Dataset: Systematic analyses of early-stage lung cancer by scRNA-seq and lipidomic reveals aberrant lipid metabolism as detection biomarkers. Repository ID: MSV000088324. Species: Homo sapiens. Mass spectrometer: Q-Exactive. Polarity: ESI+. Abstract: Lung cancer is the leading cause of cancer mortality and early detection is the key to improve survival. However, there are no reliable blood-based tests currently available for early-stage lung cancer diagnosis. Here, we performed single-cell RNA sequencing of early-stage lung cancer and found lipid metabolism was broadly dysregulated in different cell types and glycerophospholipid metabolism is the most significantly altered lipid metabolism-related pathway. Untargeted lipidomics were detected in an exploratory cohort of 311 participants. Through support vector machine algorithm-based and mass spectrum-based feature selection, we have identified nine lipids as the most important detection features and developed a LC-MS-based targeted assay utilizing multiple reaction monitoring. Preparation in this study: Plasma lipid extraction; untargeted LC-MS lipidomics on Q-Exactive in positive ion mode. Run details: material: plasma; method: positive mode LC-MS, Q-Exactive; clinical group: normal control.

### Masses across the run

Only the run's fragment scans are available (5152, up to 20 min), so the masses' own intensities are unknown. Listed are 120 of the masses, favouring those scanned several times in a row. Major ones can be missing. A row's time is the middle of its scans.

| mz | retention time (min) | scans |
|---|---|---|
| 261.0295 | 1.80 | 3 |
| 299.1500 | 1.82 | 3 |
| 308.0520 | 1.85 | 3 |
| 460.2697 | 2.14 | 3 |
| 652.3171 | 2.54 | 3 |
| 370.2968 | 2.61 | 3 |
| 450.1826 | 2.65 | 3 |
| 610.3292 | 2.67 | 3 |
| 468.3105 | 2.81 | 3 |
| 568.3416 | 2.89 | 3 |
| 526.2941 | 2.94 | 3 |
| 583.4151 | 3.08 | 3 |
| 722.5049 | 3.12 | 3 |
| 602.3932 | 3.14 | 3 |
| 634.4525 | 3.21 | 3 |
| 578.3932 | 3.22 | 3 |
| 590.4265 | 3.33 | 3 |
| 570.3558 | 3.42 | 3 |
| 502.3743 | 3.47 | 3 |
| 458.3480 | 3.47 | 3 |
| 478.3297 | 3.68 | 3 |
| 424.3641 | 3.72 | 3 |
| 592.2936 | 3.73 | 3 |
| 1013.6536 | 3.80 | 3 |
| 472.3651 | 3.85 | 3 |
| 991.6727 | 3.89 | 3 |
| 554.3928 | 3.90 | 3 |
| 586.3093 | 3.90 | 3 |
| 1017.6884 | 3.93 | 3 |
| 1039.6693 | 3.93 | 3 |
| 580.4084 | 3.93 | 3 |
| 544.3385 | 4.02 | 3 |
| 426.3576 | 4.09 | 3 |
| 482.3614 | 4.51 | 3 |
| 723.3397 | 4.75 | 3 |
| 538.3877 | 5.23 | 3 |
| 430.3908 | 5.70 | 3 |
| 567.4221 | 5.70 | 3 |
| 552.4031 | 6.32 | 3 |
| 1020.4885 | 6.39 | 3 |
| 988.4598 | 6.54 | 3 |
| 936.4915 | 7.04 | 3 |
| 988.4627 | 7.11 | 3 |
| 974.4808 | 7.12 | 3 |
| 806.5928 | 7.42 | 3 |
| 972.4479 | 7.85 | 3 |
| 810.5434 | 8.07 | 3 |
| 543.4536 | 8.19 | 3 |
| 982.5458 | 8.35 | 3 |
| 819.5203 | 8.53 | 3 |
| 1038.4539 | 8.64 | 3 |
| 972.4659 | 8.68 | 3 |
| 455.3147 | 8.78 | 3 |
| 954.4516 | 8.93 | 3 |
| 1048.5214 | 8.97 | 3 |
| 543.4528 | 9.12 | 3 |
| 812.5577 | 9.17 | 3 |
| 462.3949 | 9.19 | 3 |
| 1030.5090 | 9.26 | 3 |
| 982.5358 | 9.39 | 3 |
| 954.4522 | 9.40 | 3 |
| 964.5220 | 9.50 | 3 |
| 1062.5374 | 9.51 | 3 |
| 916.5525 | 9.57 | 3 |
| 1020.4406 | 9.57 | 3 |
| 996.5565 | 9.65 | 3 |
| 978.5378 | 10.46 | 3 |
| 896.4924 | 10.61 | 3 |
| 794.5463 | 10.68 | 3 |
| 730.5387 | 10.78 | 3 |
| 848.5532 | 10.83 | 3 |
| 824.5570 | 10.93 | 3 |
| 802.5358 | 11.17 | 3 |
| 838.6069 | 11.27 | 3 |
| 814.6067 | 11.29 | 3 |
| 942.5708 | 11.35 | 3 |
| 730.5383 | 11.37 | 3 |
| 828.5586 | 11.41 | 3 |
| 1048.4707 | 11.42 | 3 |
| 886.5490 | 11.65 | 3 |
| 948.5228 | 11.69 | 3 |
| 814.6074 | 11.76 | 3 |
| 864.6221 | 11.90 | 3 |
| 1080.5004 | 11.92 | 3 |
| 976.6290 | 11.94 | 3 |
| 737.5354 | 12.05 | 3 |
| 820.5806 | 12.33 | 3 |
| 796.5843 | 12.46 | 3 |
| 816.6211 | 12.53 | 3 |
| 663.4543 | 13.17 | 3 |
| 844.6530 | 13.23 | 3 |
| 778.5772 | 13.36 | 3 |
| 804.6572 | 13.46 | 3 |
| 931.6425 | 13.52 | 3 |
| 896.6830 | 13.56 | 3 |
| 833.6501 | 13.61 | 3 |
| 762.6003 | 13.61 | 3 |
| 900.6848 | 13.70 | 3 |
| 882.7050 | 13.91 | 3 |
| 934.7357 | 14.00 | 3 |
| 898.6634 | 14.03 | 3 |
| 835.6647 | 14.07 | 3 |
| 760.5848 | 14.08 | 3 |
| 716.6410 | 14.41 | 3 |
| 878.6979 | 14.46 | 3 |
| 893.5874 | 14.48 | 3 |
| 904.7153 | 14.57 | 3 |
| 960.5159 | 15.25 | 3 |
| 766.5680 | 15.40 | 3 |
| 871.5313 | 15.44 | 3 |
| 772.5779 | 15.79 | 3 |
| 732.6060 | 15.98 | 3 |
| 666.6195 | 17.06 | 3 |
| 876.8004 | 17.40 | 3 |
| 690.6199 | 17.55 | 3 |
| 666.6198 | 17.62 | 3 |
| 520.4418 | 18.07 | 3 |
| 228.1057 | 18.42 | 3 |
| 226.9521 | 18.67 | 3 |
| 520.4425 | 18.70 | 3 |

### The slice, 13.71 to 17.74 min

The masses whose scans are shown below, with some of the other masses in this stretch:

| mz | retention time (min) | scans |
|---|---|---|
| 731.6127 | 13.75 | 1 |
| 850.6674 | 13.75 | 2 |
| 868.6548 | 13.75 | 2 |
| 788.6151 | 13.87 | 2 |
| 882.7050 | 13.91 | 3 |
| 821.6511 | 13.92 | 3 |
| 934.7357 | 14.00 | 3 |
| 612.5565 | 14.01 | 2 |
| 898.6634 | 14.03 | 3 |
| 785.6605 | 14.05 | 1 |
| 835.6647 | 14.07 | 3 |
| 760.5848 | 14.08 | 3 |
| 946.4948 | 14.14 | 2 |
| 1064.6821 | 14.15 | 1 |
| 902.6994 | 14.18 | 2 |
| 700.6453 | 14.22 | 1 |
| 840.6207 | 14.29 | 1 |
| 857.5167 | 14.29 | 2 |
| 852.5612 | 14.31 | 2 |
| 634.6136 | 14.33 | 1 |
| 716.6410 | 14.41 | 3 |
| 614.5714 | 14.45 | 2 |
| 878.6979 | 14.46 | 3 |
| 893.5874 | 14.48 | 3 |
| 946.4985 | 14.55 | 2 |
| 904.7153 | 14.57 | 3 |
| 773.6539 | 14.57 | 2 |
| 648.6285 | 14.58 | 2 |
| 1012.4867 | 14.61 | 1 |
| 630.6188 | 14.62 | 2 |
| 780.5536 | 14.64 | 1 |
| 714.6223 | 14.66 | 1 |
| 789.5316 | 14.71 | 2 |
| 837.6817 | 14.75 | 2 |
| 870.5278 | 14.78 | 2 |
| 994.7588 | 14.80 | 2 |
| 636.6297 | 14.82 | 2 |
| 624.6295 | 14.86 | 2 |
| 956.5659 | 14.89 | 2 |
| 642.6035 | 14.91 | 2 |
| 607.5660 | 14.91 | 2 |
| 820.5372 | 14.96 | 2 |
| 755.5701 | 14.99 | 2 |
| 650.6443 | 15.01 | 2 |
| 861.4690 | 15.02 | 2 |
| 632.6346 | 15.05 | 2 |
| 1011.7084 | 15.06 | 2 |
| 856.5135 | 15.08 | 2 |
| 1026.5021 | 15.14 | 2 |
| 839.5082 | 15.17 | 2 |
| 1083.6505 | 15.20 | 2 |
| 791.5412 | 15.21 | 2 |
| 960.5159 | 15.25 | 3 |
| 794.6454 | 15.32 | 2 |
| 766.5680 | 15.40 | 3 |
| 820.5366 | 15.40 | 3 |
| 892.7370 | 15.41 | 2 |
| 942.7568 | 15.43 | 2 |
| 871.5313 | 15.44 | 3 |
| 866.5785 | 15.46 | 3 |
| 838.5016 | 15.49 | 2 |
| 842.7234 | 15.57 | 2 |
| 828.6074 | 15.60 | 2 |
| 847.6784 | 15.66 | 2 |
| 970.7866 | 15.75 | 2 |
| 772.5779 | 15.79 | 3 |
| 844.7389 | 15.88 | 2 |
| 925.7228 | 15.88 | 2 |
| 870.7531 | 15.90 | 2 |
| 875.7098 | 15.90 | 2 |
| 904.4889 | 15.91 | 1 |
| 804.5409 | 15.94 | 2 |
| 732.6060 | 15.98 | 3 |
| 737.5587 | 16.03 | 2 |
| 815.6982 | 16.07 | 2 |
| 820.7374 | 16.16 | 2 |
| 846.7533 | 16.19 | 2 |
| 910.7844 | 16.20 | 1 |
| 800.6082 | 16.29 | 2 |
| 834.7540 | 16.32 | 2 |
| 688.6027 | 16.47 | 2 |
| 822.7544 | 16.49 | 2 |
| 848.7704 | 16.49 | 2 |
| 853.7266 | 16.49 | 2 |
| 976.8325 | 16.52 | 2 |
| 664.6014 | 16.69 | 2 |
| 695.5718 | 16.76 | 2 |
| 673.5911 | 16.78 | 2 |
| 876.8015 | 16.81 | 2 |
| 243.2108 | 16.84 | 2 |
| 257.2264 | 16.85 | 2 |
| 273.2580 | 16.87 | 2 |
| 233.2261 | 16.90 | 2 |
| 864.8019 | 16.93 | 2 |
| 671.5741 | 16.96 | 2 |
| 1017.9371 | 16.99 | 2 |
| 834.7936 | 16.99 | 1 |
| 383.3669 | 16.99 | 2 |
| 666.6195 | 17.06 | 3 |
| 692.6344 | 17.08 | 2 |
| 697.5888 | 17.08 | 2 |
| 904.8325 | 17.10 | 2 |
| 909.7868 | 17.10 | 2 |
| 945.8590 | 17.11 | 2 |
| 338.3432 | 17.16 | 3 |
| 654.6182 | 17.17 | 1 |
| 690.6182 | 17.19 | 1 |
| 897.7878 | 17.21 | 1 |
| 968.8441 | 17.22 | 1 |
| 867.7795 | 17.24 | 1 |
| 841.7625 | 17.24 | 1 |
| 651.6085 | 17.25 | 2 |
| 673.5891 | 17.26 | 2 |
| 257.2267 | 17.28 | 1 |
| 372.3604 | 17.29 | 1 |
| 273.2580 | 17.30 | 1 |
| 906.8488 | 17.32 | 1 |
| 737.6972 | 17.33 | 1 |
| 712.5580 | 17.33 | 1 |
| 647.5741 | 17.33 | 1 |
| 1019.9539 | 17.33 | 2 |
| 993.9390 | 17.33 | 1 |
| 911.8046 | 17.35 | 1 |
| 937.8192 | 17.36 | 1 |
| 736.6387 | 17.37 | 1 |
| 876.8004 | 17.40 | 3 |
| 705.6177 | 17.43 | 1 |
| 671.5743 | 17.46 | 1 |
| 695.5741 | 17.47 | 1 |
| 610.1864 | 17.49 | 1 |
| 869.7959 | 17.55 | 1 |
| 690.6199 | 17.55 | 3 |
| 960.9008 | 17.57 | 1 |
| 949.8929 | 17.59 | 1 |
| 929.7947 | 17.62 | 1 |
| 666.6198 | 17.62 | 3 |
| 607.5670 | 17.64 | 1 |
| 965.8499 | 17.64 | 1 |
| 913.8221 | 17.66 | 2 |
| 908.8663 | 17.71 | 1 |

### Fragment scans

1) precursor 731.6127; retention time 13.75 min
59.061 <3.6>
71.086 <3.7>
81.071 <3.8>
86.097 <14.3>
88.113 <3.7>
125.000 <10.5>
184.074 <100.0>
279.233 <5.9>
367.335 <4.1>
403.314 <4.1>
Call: Composition C41H84N2O6P+; not identified further.
Peaks:
86.097 C5H12N+
279.233 C18H31O2+
403.314 C21H44N2O3P+

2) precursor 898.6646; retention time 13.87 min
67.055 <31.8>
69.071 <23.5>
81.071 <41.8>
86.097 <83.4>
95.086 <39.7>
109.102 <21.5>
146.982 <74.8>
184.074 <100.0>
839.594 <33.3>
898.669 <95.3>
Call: Composition C52H94NNaO7P+; not identified further. Class: Glycerophospholipids. Another ion of the same compound would help confirm this.
Peaks:
67.055 C5H7+
69.071 C5H9+
81.071 C6H9+
86.097 C5H12N+
95.086 C7H11+
109.102 C8H13+
146.982 C2H5NaO4P+
839.594 C49H85NaO7P+ (loss of C3H9N)
898.669 C52H94NNaO7P+ (precursor)

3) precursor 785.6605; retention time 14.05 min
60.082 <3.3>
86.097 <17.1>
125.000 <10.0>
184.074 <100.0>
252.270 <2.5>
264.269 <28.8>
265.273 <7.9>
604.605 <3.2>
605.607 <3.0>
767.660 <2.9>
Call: Lipid SM 40:2;O2 (C45H89N2O6P, [M+H]+); chains and positions are not fixed.
Peaks:
86.097 C5H12N+
264.269 C18H34N+

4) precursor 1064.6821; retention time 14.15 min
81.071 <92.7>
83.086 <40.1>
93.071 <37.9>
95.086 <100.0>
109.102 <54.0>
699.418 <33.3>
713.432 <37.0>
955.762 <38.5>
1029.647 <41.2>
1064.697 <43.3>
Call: Neutral losses: H2O + NH3 to 1029.647. Small ions: 109.102 C8H13+, 95.086 C7H11+, 93.071 C7H9+, 83.086 C6H11+, 81.071 C6H9+. No confident formula. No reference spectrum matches.

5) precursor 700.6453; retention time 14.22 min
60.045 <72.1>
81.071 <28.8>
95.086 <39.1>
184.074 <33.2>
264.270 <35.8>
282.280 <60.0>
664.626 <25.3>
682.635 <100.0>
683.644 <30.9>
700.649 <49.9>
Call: C42H86NO6+ fits the precursor's mass; [M+H]+ of C42H85NO6. Structure not assigned.
Peaks:
60.045 C2H6NO+
81.071 C6H9+
95.086 C7H11+
264.270 C18H34N+
282.280 C18H36NO+
664.626 C42H82NO4+ (loss of 2 H2O)
682.635 C42H84NO5+ (loss of H2O)
700.649 C42H86NO6+ (precursor)

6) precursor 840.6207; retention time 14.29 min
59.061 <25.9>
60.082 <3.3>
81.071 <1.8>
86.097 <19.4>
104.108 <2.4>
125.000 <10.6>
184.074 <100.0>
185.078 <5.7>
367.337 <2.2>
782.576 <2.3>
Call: Small ions: 86.097 C5H12N+, 59.061 C2H7N2+. No confident formula. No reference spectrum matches.

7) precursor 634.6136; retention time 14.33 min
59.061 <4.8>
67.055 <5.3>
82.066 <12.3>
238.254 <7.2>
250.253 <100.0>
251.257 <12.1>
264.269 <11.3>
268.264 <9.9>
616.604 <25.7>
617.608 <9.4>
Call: Ion C41H80NO3+, likely [M+H]+ of C41H79NO3; structure open. Class: Sphingolipids.
Peaks:
67.055 C5H7+
82.066 C5H8N+
238.254 C16H32N+
250.253 C17H32N+
264.269 C18H34N+
268.264 C17H34NO+
616.604 C41H78NO2+ (loss of H2O)

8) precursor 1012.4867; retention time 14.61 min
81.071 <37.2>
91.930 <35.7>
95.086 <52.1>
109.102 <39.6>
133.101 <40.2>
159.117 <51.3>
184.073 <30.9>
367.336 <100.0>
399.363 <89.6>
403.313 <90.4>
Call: Small ions: 109.102 C8H13+, 95.086 C7H11+, 81.071 C6H9+. No confident formula. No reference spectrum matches.

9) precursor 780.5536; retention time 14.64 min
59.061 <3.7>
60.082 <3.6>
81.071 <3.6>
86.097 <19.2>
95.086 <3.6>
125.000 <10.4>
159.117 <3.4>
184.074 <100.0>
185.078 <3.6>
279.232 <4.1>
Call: Composition C42H80NNaO8P+; not identified further. Class: Glycerophospholipids. Another ion of the same compound would help confirm this.
Peaks:
86.097 C5H12N+

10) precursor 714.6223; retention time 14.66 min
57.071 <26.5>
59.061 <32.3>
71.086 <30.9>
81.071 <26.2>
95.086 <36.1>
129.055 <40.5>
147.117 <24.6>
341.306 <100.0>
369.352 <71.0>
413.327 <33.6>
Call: Fragments are those of a cholesteryl ester. Mass fits CE 22:6, C49H76O2, as [M+NH4]+.
Peaks:
57.071 C4H9+
71.086 C5H11+
81.071 C6H9+
95.086 C7H11+
147.117 C11H15+
369.352 C27H45+
413.327 C31H41+

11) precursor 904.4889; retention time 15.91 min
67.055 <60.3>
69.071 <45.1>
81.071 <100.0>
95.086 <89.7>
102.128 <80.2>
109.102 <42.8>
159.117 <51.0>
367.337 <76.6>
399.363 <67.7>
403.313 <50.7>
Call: Small ions: 109.102 C8H13+, 102.128 C6H16N+, 95.086 C7H11+, 81.071 C6H9+, 69.071 C5H9+, 67.055 C5H7+. No confident formula. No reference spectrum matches.

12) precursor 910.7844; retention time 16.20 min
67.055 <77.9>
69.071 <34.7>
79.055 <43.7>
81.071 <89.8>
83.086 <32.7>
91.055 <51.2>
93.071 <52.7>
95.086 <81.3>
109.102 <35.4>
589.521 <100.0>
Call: Ion C58H104NO6+, likely [M+NH4]+ of C58H100O6; structure open. Class: Glycerolipids.
Peaks:
67.055 C5H7+
69.071 C5H9+
79.055 C6H7+
81.071 C6H9+
83.086 C6H11+
91.055 C7H7+
93.071 C7H9+
95.086 C7H11+
109.102 C8H13+
589.521 C38H69O4+

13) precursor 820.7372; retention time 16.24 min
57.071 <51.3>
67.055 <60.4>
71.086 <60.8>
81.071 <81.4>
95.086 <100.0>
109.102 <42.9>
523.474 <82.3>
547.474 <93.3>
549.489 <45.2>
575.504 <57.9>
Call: Composition C51H98NO6+; not identified further. Class: Glycerolipids.
Peaks:
57.071 C4H9+
67.055 C5H7+
71.086 C5H11+
81.071 C6H9+
95.086 C7H11+
109.102 C8H13+
523.474 C33H63O4+
547.474 C35H63O4+
549.489 C35H65O4+
575.504 C37H67O4+

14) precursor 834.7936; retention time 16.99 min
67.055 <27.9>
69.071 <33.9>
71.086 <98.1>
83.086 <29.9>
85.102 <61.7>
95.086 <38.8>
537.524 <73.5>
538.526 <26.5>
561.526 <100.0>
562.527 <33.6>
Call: Composition C53H104NO5+; not identified further. Class: Glycerolipids.
Peaks:
67.055 C5H7+
69.071 C5H9+
71.086 C5H11+
83.086 C6H11+
85.102 C6H13+
95.086 C7H11+
537.524 C35H69O3+
561.526 C37H69O3+

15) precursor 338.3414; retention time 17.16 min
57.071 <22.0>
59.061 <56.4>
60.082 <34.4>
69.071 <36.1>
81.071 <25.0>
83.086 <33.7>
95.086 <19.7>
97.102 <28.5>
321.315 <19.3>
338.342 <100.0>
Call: Ion C22H44NO+, likely [M+H]+ of C22H43NO; structure open.
Peaks:
57.071 C4H9+
60.082 C3H10N+
69.071 C5H9+
81.071 C6H9+
83.086 C6H11+
95.086 C7H11+
97.102 C7H13+
321.315 C22H41O+ (loss of NH3)
338.342 C22H44NO+ (precursor)

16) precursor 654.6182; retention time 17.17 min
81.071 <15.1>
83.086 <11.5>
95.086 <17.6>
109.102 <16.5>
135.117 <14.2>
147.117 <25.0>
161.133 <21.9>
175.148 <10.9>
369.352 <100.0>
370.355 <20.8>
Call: cholesteryl ester; CE 17:1; C44H76O2; [M+NH4]+.
Peaks:
81.071 C6H9+
83.086 C6H11+
95.086 C7H11+
109.102 C8H13+
135.117 C10H15+
147.117 C11H15+
161.133 C12H17+
175.148 C13H19+
369.352 C27H45+

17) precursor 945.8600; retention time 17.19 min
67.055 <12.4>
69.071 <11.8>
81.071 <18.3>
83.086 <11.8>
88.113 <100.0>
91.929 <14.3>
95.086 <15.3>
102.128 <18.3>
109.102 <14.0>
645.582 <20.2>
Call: Best ion formula, uncertain: C60H114NO6+. Class: Glycerolipids. What was isolated is the M+1 isotope of that ion.

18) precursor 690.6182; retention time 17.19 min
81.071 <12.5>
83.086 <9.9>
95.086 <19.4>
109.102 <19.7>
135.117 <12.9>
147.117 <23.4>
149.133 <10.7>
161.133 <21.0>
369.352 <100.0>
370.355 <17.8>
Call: Lipid: CE 20:4 (C47H76O2, [M+NH4]+).
Peaks:
81.071 C6H9+
83.086 C6H11+
95.086 C7H11+
109.102 C8H13+
135.117 C10H15+
147.117 C11H15+
149.133 C11H17+
161.133 C12H17+
369.352 C27H45+

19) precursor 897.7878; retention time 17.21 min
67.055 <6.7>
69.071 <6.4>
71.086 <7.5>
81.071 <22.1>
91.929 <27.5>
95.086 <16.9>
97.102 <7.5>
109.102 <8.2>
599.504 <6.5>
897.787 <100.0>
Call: Best ion formula, uncertain: C56H106NaO6+.
Peaks:
67.055 C5H7+
69.071 C5H9+
71.086 C5H11+
81.071 C6H9+
95.086 C7H11+
97.102 C7H13+
109.102 C8H13+
599.504 C37H68NaO4+
897.787 C56H106NaO6+ (precursor)

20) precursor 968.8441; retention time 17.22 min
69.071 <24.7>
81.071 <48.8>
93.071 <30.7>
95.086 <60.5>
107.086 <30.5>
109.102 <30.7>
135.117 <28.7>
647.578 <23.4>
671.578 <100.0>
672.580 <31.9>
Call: Small ions: 109.102 C8H13+, 107.086 C8H11+, 95.086 C7H11+, 93.071 C7H9+, 81.071 C6H9+, 69.071 C5H9+. No confident formula. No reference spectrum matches.

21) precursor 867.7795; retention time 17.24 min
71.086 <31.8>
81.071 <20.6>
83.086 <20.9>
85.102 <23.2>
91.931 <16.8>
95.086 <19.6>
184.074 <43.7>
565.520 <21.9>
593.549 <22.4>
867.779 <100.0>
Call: Small ions: 95.086 C7H11+, 85.102 C6H13+, 83.086 C6H11+, 81.071 C6H9+, 71.086 C5H11+. No confident formula. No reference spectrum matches.

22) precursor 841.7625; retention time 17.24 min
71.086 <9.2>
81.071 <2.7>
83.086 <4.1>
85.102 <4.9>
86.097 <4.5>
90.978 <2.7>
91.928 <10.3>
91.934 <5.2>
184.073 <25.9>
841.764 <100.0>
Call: Small ions: 86.097 C5H12N+, 85.102 C6H13+, 83.086 C6H11+, 81.071 C6H9+, 71.086 C5H11+. No confident formula. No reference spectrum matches.

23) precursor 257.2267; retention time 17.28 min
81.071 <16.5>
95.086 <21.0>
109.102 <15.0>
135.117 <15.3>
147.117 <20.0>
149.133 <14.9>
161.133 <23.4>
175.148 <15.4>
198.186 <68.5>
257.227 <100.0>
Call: Composition C19H29+; not identified further.
Peaks:
81.071 C6H9+ (loss of C13H20)
95.086 C7H11+ (loss of C12H18)
109.102 C8H13+ (loss of C11H16)
135.117 C10H15+ (loss of C9H14)
147.117 C11H15+ (loss of C8H14)
149.133 C11H17+ (loss of C8H12)
161.133 C12H17+ (loss of C7H12)
175.148 C13H19+ (loss of C6H10)
257.227 C19H29+ (precursor)
Possible structures (probability):
21% CC12C=CCC1C1CC=C3CCCCC3(C)C1CC2 as [M+H]+
7% Androstenol, CC12C=CCC1C1CCC3CC(O)CCC3(C)C1CC2 as [M+H-H2O]+
6% Androstane-3,17-diol, CC12CCC3C(CCC4CC(O)CCC43C)C1CCC2O as [M+H-2H2O]+
4% CC12CCCC=C1CCC1C2CCC2(C)C(O)CCC12 as [M+H-H2O]+
62% something else

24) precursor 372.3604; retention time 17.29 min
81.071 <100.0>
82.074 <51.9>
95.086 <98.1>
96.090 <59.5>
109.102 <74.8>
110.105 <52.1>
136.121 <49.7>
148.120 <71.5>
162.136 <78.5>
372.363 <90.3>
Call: Small ions: 109.102 C8H13+, 95.086 C7H11+, 81.071 C6H9+. No confident formula. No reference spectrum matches.

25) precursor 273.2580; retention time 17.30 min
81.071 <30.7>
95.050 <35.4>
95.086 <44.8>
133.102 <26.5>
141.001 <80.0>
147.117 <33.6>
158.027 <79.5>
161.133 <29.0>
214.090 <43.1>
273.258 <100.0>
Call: Best ion formula, uncertain: C20H33+.
Peaks:
81.071 C6H9+ (loss of C14H24)
95.086 C7H11+ (loss of C13H22)
133.102 C10H13+ (loss of C10H20)
147.117 C11H15+ (loss of C9H18)
161.133 C12H17+ (loss of C8H16)
273.258 C20H33+ (precursor)

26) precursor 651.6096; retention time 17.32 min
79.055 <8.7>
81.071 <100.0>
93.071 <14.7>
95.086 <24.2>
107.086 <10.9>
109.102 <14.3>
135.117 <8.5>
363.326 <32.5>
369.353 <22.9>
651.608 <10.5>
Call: A weak lead: CE 18:1, C45H78O2, [M+H]+.
Peaks:
79.055 C6H7+
81.071 C6H9+
93.071 C7H9+
95.086 C7H11+
107.086 C8H11+
109.102 C8H13+
135.117 C10H15+
363.326 C24H43O2+
369.353 C27H45+
651.608 C45H79O2+ (precursor)

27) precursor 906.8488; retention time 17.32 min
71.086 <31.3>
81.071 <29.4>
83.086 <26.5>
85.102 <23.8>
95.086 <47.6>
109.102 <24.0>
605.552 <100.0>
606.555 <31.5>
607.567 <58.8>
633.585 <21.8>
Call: [M+NH4]+ of TG 54:1, C57H108O6 (rule-based lipid annotation).
Peaks:
71.086 C5H11+
81.071 C6H9+
83.086 C6H11+
85.102 C6H13+
95.086 C7H11+
109.102 C8H13+
605.552 C39H73O4+
607.567 C39H75O4+
633.585 C41H77O4+

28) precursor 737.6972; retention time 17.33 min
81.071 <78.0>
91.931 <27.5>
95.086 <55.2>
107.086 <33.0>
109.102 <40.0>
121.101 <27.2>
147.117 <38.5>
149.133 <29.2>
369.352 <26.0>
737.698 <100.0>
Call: Small ions: 109.102 C8H13+, 107.086 C8H11+, 95.086 C7H11+, 81.071 C6H9+. No confident formula. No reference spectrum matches.

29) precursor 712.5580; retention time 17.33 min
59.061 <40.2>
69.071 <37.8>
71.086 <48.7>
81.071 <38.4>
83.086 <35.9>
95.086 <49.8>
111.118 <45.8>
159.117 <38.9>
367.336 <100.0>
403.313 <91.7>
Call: Small ions: 111.118 C8H15+, 95.086 C7H11+, 83.086 C6H11+, 81.071 C6H9+, 71.086 C5H11+, 69.071 C5H9+, 59.061 C2H7N2+. No confident formula. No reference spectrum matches.

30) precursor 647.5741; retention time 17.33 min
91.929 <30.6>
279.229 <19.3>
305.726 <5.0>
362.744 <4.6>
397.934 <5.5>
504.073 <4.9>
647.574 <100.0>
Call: Composition C43H76NaO2+; not identified further. A better scan would help confirm this.

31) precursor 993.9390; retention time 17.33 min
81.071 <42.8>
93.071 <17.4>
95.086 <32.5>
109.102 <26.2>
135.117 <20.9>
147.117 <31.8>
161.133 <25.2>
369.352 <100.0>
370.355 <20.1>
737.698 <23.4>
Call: Small ions: 109.102 C8H13+, 95.086 C7H11+, 93.071 C7H9+, 81.071 C6H9+. No confident formula. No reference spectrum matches.

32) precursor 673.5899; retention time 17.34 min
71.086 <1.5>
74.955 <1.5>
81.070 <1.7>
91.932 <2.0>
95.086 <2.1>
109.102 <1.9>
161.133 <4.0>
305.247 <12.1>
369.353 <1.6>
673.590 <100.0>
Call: Elutes with scan 18, and together they fit one molecule, C47H76O2, as [M+NH4]+ there and [M+H]+ here. From this scan alone: Ion C45H78NaO2+, likely [M+Na]+ of C45H78O2; structure open. Class: Steroids and steroid derivatives.
Peaks:
71.086 C5H11+
81.070 C6H9+
95.086 C7H11+
109.102 C8H13+
161.133 C12H17+
673.590 C45H78NaO2+ (precursor)

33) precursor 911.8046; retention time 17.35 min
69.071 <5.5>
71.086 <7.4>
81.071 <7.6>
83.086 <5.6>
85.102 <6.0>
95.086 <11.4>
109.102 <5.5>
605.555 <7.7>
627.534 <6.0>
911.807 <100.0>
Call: Appears at about the same time as scan 27, and together they fit one molecule, C57H108O6, as [M+NH4]+ there and [M+Na]+ here. That would make the ion C57H108NaO6+.
Peaks:
69.071 C5H9+
71.086 C5H11+
81.071 C6H9+
83.086 C6H11+
85.102 C6H13+
95.086 C7H11+
109.102 C8H13+
627.534 C39H72NaO4+
911.807 C57H108NaO6+ (precursor)

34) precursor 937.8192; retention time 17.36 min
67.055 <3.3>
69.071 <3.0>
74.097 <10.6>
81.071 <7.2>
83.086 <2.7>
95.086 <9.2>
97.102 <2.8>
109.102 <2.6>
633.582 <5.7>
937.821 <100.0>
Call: Best ion formula, uncertain: C59H110NaO6+.
Peaks:
67.055 C5H7+
69.071 C5H9+
81.071 C6H9+
83.086 C6H11+
95.086 C7H11+
97.102 C7H13+
109.102 C8H13+
937.821 C59H110NaO6+ (precursor)

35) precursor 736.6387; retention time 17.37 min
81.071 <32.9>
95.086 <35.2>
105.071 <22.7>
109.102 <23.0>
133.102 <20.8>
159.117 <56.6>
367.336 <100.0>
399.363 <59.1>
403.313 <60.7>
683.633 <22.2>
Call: Small ions: 109.102 C8H13+, 105.071 C8H9+, 95.086 C7H11+, 81.071 C6H9+. No confident formula. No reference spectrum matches.

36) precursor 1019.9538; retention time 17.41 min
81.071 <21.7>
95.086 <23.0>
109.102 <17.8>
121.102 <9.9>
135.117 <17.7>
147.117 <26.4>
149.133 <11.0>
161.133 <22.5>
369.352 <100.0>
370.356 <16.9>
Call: Tentatively CC(C)CCCC(C)C1CCC2C3CC=C4CC(CCCCCCCCC=CCCCCCCCC(=O)OC5CCC6(C)C(=CCC7C6CCC6(C)C(C(C)CCCC(C)C)CCC76)C5)CCC4(C)C3CCC12C or a related isomer (C72H122O2, [M+H]+). A better scan would help confirm this.
Peaks:
81.071 C6H9+
95.086 C7H11+
109.102 C8H13+
121.102 C9H13+
135.117 C10H15+
147.117 C11H15+
149.133 C11H17+
161.133 C12H17+
369.352 C27H45+

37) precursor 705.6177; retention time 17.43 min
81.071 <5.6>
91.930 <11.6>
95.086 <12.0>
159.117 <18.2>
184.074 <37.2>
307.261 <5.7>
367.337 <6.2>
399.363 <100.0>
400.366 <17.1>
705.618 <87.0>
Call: Small ions: 95.086 C7H11+, 81.071 C6H9+. No confident formula. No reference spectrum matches.

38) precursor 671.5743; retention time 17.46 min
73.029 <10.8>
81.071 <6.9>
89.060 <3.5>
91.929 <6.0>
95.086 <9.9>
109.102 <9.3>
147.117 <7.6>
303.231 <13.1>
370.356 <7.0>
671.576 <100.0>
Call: A weak lead: CE 18:2, C45H76O2, [M+Na]+.
Peaks:
73.029 C3H5O2+
81.071 C6H9+
95.086 C7H11+
109.102 C8H13+
147.117 C11H15+
671.576 C45H76NaO2+ (precursor)

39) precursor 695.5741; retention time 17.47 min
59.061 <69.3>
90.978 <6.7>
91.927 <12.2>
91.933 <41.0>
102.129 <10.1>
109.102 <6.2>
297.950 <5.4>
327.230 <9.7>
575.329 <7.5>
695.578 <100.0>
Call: Best ion formula, uncertain: C47H76NaO2+. A better scan would help confirm this. Much of the strong signal is not assigned to this ion.

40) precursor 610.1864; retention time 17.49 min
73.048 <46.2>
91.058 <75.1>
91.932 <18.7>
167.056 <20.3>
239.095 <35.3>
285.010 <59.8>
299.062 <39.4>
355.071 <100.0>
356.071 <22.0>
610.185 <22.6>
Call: Likely siloxane background ion.

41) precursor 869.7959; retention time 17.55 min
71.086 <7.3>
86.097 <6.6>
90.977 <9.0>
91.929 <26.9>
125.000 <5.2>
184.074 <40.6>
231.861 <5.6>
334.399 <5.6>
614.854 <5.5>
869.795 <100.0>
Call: Small ions: 86.097 C5H12N+, 71.086 C5H11+. No confident formula. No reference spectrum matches.

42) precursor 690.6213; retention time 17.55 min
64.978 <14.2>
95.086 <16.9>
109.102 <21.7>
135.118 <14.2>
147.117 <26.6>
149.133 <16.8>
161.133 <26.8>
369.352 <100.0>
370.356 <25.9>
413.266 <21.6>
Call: CE 20:4, C47H76O2, [M+NH4]+; cholesteryl ester by its class-specific fragments.
Peaks:
95.086 C7H11+
109.102 C8H13+
135.118 C10H15+
147.117 C11H15+
149.133 C11H17+
161.133 C12H17+
369.352 C27H45+

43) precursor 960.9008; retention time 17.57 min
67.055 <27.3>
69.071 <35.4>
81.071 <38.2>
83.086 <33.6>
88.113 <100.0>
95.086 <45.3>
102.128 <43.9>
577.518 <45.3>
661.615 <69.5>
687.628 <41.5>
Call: Composition C61H118NO6+; not identified further. Class: Glycerolipids. A better scan would help confirm this.
Peaks:
67.055 C5H7+
69.071 C5H9+
81.071 C6H9+
83.086 C6H11+
95.086 C7H11+
577.518 C37H69O4+
661.615 C43H81O4+
687.628 C45H83O4+

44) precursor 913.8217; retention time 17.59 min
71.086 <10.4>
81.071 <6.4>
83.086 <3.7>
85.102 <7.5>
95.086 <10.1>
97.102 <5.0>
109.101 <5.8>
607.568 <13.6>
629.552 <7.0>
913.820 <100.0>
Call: Best ion formula, uncertain: C57H110NaO6+.
Peaks:
71.086 C5H11+
81.071 C6H9+
83.086 C6H11+
85.102 C6H13+
95.086 C7H11+
97.102 C7H13+
109.101 C8H13+
629.552 C39H74NaO4+
913.820 C57H110NaO6+ (precursor)

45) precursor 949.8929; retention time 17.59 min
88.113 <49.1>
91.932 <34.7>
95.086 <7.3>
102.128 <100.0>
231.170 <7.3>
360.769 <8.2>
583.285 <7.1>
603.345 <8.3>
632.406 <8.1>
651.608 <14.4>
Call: Composition C59H117N2O6+; not identified further. Another ion of the same compound would help confirm this.
Peaks:
88.113 C5H14N+
95.086 C7H11+
102.128 C6H16N+
231.170 C11H23N2O3+
651.608 C40H79N2O4+

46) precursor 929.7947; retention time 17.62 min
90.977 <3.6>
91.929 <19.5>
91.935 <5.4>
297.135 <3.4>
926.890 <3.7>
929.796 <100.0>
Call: Composition C57H110KO6+; not identified further. Another ion of the same compound would help confirm this.

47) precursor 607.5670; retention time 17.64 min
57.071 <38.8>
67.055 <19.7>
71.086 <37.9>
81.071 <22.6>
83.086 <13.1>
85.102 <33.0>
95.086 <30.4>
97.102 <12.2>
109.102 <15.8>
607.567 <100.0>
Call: Ion C39H75O4+, likely [M+H-H2O]+ of C39H76O5; structure open. Class: Glycerolipids.
Peaks:
57.071 C4H9+
67.055 C5H7+
71.086 C5H11+
81.071 C6H9+
83.086 C6H11+
85.102 C6H13+
95.086 C7H11+
97.102 C7H13+
109.102 C8H13+
607.567 C39H75O4+ (precursor)

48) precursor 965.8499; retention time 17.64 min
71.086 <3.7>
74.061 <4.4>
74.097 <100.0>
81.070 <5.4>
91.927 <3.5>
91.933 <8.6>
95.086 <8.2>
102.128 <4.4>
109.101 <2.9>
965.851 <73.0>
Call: Composition C61H114NaO6+; not identified further. Another ion of the same compound would help confirm this. Much of the strong signal is not assigned to this ion.

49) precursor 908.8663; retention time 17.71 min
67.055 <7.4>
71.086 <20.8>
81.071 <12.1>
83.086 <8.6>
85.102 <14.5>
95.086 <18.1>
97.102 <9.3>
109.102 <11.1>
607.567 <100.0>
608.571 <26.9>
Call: [M+NH4]+ of TG 54:0, C57H110O6 (rule-based lipid annotation).
Peaks:
67.055 C5H7+
71.086 C5H11+
81.071 C6H9+
83.086 C6H11+
85.102 C6H13+
95.086 C7H11+
97.102 C7H13+
109.102 C8H13+
607.567 C39H75O4+

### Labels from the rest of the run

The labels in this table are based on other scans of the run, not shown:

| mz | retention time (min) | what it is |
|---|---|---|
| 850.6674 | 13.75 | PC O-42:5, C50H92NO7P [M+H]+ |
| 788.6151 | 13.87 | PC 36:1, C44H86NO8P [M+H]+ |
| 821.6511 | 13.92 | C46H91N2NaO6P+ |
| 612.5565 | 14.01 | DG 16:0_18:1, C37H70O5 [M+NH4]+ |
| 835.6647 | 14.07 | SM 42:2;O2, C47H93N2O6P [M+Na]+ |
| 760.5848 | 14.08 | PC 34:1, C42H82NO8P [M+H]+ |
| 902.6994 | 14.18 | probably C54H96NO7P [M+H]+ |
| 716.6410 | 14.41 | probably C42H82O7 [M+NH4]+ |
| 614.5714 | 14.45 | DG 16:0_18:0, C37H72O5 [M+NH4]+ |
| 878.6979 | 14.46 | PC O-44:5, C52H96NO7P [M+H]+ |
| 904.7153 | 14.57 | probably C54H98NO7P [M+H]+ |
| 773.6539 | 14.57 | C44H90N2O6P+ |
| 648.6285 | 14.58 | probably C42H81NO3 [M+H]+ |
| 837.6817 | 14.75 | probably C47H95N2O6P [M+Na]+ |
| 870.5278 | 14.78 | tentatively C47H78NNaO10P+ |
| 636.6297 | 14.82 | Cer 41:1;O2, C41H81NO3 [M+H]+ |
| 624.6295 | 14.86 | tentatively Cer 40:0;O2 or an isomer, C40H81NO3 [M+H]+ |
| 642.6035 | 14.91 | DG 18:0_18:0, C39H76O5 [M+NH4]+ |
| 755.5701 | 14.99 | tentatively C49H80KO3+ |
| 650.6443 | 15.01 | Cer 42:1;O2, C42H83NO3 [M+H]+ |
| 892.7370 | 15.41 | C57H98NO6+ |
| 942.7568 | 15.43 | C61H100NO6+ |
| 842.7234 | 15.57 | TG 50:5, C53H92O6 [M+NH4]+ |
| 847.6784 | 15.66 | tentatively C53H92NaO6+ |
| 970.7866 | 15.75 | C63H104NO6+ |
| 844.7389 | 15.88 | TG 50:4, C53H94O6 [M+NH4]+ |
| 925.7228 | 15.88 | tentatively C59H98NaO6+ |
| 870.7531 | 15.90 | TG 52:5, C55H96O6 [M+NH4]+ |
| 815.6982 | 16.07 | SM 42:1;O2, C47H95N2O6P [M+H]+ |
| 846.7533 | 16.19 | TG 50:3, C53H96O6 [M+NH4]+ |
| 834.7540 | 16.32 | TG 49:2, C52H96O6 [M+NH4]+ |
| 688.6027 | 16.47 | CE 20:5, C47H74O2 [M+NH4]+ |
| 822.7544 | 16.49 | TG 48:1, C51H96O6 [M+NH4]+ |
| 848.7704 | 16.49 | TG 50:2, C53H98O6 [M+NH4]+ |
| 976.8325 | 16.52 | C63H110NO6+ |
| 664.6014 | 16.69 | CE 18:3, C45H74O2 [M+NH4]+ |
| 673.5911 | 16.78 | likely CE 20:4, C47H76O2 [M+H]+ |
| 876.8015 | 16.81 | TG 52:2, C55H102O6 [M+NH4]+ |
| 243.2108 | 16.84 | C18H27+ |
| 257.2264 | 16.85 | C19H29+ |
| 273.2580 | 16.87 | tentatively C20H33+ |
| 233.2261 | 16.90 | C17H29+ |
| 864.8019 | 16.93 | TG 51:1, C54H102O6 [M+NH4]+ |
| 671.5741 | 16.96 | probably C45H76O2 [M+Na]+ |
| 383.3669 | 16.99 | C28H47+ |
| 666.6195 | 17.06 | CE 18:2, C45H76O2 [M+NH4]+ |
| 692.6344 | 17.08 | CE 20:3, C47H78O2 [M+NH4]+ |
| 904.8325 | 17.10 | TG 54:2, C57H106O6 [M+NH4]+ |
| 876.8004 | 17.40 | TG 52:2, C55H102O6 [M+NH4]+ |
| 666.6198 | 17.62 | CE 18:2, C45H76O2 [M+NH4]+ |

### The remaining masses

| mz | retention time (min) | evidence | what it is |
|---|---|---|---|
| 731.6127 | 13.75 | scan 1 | C41H84N2O6P+ |
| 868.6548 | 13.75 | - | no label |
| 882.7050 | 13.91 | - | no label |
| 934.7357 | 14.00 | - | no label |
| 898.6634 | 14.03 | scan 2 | probably C52H94NNaO7P+ |
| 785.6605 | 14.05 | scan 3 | SM 40:2;O2, C45H89N2O6P [M+H]+ |
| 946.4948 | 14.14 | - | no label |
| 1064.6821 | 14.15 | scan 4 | no label |
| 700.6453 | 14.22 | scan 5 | probably C42H85NO6 [M+H]+ |
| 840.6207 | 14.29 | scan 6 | no label |
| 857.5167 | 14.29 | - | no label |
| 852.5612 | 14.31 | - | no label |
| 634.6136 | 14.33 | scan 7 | probably C41H79NO3 [M+H]+ |
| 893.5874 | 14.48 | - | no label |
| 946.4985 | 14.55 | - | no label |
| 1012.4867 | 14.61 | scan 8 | no label |
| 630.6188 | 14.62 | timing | probably [M+H-H2O]+ of the molecule that gives 648.6285 (C42H81NO3) |
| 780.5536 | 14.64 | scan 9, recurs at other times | probably C42H80NNaO8P+ (perhaps background, or a peak's tail) |
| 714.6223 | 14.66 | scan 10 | CE 22:6, C49H76O2 [M+NH4]+ |
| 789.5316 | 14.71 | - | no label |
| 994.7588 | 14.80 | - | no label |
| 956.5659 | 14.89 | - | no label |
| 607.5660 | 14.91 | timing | probably [M+H-H2O]+ of the molecule that gives 642.6035 (DG 18:0_18:0) |
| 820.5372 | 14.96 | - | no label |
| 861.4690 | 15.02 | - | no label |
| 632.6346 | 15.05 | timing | probably [M+H-H2O]+ of the molecule that gives 650.6443 (Cer 42:1;O2) |
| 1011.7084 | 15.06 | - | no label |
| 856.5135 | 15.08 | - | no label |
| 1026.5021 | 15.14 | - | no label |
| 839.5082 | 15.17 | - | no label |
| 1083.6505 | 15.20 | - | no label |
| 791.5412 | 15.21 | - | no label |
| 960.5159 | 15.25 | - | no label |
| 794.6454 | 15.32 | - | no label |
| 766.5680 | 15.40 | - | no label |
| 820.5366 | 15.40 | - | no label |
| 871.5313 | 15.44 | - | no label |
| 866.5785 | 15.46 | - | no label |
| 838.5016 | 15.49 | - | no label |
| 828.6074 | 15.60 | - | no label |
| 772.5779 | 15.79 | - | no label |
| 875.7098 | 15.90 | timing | probably [M+Na]+ of the molecule that gives 870.7531 (TG 52:5) |
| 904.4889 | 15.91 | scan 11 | no label |
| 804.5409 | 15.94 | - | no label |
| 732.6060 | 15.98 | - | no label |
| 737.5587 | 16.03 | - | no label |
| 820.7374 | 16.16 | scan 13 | C51H98NO6+ |
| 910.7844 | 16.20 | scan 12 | probably C58H100O6 [M+NH4]+ |
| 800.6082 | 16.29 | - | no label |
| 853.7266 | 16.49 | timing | probably [M+Na]+ of the molecule that gives 848.7704 (TG 50:2) |
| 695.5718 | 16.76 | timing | probably [M+Na]+ of the molecule that gives 673.5911 (likely CE 20:4) |
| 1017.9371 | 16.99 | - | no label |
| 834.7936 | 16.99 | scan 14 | C53H104NO5+ |
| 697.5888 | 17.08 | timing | probably [M+Na]+ of the molecule that gives 692.6344 (CE 20:3) |
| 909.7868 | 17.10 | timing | probably [M+Na]+ of the molecule that gives 904.8325 (TG 54:2) |
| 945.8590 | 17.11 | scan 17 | perhaps an isotope peak of C60H114NO6+ |
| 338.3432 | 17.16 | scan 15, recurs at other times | probably C22H43NO [M+H]+ (perhaps background, or a peak's tail) |
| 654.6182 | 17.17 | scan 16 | CE 17:1, C44H76O2 [M+NH4]+ |
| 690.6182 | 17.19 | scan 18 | CE 20:4, C47H76O2 [M+NH4]+ |
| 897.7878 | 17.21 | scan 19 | tentatively C56H106NaO6+ |
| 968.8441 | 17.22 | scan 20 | no label |
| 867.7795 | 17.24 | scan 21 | no label |
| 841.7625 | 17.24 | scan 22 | no label |
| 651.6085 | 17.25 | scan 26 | tentatively CE 18:1, C45H78O2 [M+H]+ |
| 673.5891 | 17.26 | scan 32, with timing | probably C45H78O2 [M+Na]+, though it may just be [M+H]+ of the molecule that gives 690.6182 (CE 20:4) |
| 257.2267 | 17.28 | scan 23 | C19H29+ |
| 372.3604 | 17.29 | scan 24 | no label |
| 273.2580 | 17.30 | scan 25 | tentatively C20H33+ |
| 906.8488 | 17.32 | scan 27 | TG 54:1, C57H108O6 [M+NH4]+ |
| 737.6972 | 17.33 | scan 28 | no label |
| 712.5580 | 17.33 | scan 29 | no label |
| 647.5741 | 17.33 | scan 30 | probably C43H76NaO2+ |
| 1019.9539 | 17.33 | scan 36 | tentatively CC(C)CCCC(C)C1CCC2C3CC=C4CC(CCCCCCCCC=CCCCCCCCC(=O)OC5CCC6(C)C(=CCC7C6CCC6(C)C(C(C)CCCC(C)C)CCC76)C5)CCC4(C)C3CCC12C or an isomer, C72H122O2 [M+H]+ |
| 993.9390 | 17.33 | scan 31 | no label |
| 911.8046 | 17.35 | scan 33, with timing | probably [M+Na]+ of the molecule that gives 906.8488 (TG 54:1) |
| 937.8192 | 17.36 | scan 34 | tentatively C59H110NaO6+ |
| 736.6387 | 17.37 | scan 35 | no label |
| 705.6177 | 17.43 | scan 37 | no label |
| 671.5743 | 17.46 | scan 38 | tentatively CE 18:2, C45H76O2 [M+Na]+ |
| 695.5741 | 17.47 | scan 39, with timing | probably [M+Na]+ of the molecule that gives 690.6199 (CE 20:4) |
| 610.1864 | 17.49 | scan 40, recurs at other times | probably a siloxane background ion (perhaps background, or a peak's tail) |
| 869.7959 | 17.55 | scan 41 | no label |
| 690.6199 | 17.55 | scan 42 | CE 20:4, C47H76O2 [M+NH4]+ |
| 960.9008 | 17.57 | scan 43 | probably C61H118NO6+ |
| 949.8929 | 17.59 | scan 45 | probably C59H117N2O6+ |
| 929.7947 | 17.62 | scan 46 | probably C57H110KO6+ |
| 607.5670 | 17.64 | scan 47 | probably C39H76O5 [M+H-H2O]+ |
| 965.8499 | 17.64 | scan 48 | probably C61H114NaO6+ (the spectrum may be mixed) |
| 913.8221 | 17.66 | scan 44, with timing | probably [M+Na]+ of the molecule that gives 908.8663 (TG 54:0) |
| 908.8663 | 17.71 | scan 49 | TG 54:0, C57H110O6 [M+NH4]+ |

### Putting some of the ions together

- At 14.58 min, 2 masses probably come from one molecule, C42H81NO3: 648.6285 [M+H]+ and 630.6188 [M+H-H2O]+.
- At 14.91 min, 2 masses probably come from one molecule, DG 18:0_18:0 (C39H76O5): 642.6035 [M+NH4]+ and 607.5660 [M+H-H2O]+.
- At 15.01 min, 2 masses probably come from one molecule, Cer 42:1;O2 (C42H83NO3): 650.6443 [M+H]+ and 632.6346 [M+H-H2O]+.
- At 15.90 min, 2 masses probably come from one molecule, TG 52:5 (C55H96O6): 870.7531 [M+NH4]+ and 875.7098 [M+Na]+.
- At 16.49 min, 2 masses probably come from one molecule, TG 50:2 (C53H98O6): 848.7704 [M+NH4]+ and 853.7266 [M+Na]+.
- At 16.78 min, 2 masses probably come from one molecule, likely CE 20:4 (C47H76O2): 673.5911 [M+H]+ and 695.5718 [M+Na]+.
- At 17.08 min, 2 masses probably come from one molecule, CE 20:3 (C47H78O2): 692.6344 [M+NH4]+ and 697.5888 [M+Na]+.
- At 17.10 min, 2 masses probably come from one molecule, TG 54:2 (C57H106O6): 904.8325 [M+NH4]+ and 909.7868 [M+Na]+.
- At 17.32 min, 2 masses probably come from one molecule, TG 54:1 (C57H108O6): 906.8488 [M+NH4]+ and 911.8046 [M+Na]+.
- At 17.55 min, 2 masses probably come from one molecule, CE 20:4 (C47H76O2): 690.6199 [M+NH4]+ and 695.5741 [M+Na]+.
- At 17.71 min, 2 masses probably come from one molecule, TG 54:0 (C57H110O6): 908.8663 [M+NH4]+ and 913.8221 [M+Na]+.